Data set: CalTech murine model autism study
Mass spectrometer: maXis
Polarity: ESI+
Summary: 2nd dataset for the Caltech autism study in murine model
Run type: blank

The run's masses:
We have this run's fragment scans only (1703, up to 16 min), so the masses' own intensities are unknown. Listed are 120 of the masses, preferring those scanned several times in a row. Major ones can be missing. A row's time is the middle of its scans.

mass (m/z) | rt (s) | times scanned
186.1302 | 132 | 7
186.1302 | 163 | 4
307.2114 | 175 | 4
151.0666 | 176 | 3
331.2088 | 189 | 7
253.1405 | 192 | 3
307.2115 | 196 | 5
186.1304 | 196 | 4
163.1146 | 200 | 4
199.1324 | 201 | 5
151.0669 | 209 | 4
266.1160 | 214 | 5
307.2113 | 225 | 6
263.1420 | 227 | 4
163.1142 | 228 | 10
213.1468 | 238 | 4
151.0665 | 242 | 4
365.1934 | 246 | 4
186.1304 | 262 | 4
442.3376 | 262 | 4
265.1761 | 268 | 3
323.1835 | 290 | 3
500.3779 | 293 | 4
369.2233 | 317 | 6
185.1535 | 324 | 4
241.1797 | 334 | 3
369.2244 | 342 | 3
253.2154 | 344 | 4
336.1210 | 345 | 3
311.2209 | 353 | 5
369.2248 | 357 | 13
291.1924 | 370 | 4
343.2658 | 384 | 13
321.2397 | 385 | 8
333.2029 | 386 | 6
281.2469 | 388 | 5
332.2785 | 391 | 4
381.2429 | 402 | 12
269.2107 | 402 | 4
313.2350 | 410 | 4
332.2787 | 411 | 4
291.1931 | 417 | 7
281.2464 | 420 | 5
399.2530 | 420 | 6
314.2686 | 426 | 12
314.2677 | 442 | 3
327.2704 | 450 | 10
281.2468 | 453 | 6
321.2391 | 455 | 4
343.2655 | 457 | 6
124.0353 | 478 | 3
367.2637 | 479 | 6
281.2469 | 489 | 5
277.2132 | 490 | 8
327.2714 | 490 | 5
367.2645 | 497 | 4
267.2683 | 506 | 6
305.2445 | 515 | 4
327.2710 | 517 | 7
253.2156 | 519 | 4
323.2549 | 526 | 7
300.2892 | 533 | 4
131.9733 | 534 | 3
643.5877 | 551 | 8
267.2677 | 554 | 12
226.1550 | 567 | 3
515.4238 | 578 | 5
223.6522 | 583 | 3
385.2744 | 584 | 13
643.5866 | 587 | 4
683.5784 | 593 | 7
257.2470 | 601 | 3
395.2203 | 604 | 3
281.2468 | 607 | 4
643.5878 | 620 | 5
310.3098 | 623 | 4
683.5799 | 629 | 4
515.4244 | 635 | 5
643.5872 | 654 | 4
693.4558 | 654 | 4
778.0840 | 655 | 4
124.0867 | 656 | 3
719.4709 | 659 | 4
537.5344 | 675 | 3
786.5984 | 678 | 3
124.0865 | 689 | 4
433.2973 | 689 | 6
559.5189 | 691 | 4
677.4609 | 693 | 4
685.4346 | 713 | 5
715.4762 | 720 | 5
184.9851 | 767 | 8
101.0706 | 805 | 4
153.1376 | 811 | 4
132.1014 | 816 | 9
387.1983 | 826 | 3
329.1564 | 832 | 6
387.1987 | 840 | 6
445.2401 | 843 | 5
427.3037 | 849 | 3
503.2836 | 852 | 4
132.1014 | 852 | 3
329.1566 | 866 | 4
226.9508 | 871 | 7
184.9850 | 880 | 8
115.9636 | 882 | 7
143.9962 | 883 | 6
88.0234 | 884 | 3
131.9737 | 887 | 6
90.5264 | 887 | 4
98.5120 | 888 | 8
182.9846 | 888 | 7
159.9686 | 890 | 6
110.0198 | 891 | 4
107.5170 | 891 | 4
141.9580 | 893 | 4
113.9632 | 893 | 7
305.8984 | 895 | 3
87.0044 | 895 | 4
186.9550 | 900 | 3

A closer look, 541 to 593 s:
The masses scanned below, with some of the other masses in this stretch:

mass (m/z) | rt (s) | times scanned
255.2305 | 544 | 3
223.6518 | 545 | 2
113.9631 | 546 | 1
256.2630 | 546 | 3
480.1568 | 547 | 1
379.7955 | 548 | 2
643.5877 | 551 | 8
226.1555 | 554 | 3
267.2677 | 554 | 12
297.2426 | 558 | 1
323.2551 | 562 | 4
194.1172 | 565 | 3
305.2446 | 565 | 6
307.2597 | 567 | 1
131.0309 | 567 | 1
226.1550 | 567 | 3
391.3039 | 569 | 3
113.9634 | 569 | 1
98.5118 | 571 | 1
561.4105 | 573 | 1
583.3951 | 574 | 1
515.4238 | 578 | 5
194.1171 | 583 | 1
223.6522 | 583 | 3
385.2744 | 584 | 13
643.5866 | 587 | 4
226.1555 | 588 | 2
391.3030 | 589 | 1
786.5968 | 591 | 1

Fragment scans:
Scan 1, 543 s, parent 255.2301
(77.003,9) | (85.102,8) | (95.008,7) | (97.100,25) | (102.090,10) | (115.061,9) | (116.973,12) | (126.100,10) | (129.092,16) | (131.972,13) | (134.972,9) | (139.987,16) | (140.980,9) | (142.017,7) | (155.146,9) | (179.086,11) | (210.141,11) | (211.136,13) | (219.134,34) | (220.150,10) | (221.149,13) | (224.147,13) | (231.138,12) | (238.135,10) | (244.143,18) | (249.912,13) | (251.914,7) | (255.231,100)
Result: Tentative composition C16H31O2+. This scan alone may not settle the call. Much of the strong signal is not assigned to this ion.

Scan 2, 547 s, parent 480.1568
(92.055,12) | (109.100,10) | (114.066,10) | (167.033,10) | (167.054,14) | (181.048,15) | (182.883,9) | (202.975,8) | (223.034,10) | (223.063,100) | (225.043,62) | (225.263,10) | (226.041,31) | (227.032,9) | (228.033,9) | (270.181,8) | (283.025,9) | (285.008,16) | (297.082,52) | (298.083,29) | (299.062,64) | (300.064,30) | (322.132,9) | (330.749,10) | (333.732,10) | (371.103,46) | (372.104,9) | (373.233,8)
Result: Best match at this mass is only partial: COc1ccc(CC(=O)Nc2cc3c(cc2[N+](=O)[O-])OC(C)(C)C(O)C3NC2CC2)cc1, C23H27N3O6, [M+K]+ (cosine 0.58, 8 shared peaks).

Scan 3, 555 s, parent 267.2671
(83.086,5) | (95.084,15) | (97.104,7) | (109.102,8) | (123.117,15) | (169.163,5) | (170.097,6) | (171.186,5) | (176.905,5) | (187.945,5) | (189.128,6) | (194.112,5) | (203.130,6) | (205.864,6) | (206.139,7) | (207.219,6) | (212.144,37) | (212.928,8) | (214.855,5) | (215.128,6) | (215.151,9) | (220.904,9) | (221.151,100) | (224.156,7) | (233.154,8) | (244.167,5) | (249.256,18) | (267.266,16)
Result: Tentative composition C18H35O+. Much of the strong signal is not assigned to this ion.

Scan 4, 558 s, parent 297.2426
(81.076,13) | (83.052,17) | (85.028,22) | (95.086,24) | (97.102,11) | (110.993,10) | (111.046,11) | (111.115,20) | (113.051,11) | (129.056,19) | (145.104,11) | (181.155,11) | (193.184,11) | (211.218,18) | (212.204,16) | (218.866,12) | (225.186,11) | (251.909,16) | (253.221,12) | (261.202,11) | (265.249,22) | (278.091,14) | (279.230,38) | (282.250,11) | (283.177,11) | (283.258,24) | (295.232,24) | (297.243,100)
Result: Tentative composition C18H33O3+. Much of the strong signal is not assigned to this ion.

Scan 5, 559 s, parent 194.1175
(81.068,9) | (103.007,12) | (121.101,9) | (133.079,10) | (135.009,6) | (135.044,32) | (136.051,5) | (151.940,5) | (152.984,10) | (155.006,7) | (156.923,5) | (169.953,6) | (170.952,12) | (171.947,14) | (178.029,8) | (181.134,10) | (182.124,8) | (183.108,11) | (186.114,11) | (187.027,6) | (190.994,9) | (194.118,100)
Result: Tentative composition C11H16NO2+.

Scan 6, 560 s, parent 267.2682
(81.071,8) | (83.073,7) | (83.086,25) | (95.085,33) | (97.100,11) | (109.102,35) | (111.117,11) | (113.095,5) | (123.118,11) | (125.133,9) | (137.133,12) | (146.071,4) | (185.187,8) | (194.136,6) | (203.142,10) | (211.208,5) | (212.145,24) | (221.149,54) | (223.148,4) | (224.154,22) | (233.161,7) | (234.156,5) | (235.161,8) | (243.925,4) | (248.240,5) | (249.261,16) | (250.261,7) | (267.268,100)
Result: The ion is C18H35O+.

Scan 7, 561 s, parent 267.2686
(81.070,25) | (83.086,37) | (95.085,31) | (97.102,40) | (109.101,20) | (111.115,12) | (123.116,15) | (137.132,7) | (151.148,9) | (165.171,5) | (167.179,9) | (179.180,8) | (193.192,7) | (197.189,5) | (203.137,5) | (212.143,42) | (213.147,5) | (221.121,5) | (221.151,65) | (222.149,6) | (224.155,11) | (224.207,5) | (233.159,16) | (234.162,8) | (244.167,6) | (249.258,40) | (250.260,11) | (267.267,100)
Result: The ion is C18H35O+. Confidence 1.00.
Peaks: 81.070 C6H9+ | 83.086 C6H11+ | 95.085 C7H11+ | 97.102 C7H13+ | 109.101 C8H13+ | 111.115 C8H15+ | 123.116 C9H15+ | 137.132 C10H17+ | 151.148 C11H19+ | 167.179 C12H23+ | 179.180 C13H23+ (C5H12O lost) | 197.189 C13H25O+ (C5H10 lost) | 249.258 C18H33+ (H2O lost) | 267.267 C18H35O+ precursor

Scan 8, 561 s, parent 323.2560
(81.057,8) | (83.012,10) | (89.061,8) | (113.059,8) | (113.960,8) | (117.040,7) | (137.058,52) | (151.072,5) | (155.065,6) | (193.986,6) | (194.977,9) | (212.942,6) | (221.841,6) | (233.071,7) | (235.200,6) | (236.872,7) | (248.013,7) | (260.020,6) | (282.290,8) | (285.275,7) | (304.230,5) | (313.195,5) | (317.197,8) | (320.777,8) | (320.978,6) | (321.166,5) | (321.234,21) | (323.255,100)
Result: Tentative composition C20H35O3+. This scan alone may not settle the call.

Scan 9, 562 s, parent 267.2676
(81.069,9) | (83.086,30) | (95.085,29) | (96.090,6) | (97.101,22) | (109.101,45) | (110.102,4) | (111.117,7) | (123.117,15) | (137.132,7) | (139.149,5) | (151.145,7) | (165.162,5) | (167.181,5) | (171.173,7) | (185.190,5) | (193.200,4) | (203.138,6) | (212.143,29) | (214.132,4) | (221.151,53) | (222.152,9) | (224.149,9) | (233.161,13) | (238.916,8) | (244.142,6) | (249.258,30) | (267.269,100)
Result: The ion is C18H35O+. Confidence 1.00.
Peaks: 81.069 C6H9+ | 83.086 C6H11+ | 95.085 C7H11+ | 97.101 C7H13+ | 109.101 C8H13+ | 111.117 C8H15+ | 123.117 C9H15+ | 137.132 C10H17+ | 139.149 C10H19+ | 165.162 C12H21+ | 171.173 C11H23O+ (C7H12 lost) | 185.190 C12H25O+ (C6H10 lost) | 249.258 C18H33+ (H2O lost) | 267.269 C18H35O+ precursor

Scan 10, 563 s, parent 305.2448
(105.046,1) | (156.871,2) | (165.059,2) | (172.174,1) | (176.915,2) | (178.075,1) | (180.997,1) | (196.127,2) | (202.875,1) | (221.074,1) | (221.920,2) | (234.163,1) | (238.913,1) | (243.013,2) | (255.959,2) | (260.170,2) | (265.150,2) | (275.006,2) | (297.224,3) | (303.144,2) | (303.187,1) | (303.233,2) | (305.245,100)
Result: The ion is C20H33O2+. This scan alone may not settle the call.

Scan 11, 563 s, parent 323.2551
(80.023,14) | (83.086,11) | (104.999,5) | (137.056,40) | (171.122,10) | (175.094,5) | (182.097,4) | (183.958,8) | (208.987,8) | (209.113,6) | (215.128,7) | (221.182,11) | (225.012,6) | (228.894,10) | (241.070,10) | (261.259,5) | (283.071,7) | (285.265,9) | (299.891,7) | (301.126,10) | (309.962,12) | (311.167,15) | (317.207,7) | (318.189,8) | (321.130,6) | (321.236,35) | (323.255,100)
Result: Tentative composition C20H35O3+. This scan alone may not settle the call. Much of the strong signal is not assigned to this ion.

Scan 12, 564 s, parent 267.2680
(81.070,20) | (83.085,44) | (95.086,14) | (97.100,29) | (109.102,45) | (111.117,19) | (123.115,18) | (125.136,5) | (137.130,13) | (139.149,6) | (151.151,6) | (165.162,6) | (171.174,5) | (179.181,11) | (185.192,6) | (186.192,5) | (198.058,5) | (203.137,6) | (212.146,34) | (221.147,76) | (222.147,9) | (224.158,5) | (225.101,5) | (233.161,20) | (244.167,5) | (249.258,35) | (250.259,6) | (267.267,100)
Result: The ion is C18H35O+. Confidence 1.00.
Peaks: 81.070 C6H9+ | 83.085 C6H11+ | 95.086 C7H11+ | 97.100 C7H13+ | 109.102 C8H13+ | 111.117 C8H15+ | 139.149 C10H19+ | 171.174 C11H23O+ (C7H12 lost) | 179.181 C13H23+ (C5H12O lost) | 249.258 C18H33+ (H2O lost) | 267.267 C18H35O+ precursor

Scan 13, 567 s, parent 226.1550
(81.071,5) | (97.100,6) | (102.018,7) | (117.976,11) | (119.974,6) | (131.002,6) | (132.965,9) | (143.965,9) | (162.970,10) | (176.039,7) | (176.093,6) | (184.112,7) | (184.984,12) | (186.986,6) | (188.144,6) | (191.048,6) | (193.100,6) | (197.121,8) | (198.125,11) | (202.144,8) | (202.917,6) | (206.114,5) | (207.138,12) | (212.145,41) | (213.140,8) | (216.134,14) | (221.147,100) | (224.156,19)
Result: Small ions: 97.100 C7H13+.

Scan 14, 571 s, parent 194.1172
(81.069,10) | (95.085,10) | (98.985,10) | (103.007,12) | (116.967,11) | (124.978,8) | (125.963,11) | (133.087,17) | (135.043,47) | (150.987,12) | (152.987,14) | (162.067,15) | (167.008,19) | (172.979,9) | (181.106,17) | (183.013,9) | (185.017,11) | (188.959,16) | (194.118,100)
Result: Tentative composition C11H16NO2+.

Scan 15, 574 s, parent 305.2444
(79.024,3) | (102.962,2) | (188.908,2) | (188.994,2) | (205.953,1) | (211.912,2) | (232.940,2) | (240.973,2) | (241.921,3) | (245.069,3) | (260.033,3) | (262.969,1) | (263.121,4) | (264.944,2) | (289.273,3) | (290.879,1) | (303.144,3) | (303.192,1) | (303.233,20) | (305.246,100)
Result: Tentative composition C20H33O2+. This scan alone may not settle the call.

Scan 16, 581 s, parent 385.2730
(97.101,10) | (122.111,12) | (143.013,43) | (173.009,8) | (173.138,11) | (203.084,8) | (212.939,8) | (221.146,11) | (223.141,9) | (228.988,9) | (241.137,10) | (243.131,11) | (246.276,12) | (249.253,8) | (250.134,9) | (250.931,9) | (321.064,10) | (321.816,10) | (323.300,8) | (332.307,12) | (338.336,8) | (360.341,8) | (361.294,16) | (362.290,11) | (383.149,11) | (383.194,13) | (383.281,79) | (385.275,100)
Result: Small ions: 173.138 C7H17N4O+, 97.101 C7H13+.

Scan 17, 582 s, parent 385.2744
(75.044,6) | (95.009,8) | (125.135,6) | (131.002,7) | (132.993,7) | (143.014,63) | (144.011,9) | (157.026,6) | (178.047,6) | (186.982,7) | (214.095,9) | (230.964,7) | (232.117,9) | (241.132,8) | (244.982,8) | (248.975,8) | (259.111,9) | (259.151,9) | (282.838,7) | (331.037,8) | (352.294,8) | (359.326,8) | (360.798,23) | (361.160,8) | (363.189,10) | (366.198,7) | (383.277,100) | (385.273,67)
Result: Small ions: 75.044 C3H7O2+.

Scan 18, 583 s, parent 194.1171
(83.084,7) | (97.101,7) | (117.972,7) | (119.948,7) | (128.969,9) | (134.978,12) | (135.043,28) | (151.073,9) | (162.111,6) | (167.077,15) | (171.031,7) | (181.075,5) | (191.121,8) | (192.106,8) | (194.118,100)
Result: Tentative composition C11H16NO2+.

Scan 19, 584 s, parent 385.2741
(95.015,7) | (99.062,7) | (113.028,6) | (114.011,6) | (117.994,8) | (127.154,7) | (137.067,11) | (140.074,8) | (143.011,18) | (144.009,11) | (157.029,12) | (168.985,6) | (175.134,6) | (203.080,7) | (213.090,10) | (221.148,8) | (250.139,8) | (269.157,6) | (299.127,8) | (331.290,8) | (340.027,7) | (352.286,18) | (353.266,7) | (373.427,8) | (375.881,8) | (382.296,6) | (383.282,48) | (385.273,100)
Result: Tentative composition C25H37O3+.

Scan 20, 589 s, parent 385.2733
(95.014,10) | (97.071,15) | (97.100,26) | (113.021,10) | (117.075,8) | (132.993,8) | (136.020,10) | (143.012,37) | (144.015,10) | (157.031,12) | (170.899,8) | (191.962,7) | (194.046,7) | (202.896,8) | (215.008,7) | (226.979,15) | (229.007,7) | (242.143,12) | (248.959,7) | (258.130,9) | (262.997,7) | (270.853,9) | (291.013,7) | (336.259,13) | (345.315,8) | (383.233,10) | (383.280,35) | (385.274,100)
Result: Small ions: 97.100 C7H13+, 95.014 C5H3O2+.

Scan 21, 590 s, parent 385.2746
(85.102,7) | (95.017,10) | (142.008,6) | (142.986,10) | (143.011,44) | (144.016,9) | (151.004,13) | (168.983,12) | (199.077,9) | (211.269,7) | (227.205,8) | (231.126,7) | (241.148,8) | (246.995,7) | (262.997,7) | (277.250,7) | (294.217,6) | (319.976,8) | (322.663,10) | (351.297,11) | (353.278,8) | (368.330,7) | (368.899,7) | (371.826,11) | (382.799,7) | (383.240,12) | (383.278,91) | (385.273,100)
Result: Small ions: 85.102 C6H13+.

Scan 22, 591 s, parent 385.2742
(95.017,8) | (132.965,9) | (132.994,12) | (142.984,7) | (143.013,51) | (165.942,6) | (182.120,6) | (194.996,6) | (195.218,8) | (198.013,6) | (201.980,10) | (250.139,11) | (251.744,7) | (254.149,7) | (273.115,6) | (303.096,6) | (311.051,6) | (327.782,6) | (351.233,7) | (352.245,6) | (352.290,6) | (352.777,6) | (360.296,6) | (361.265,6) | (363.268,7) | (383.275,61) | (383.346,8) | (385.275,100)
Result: No confident match or formula.

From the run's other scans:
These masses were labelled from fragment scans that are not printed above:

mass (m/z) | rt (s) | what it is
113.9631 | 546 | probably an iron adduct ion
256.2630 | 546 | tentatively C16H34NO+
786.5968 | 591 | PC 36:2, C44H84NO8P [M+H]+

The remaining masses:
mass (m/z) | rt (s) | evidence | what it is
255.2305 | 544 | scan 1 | tentatively C16H31O2+ (the spectrum may be mixed)
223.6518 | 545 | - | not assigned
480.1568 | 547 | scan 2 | not assigned
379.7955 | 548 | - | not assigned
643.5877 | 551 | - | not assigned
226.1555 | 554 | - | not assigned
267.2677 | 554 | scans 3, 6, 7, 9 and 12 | tentatively C18H35O+ (the spectrum may be mixed)
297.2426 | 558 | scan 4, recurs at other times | tentatively C18H33O3+ (the spectrum may be mixed) (perhaps background, or a peak's tail)
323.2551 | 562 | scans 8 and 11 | tentatively C20H35O3+
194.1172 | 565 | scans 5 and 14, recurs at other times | tentatively C11H16NO2+ (perhaps background, or a peak's tail)
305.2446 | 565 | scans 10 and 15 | probably C20H33O2+
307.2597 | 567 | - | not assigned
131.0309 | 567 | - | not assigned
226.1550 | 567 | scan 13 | not assigned
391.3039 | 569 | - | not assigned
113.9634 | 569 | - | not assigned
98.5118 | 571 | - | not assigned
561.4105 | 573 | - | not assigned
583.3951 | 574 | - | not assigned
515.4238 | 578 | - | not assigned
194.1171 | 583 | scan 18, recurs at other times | tentatively C11H16NO2+ (perhaps background, or a peak's tail)
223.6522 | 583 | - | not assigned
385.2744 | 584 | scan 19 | tentatively C25H37O3+
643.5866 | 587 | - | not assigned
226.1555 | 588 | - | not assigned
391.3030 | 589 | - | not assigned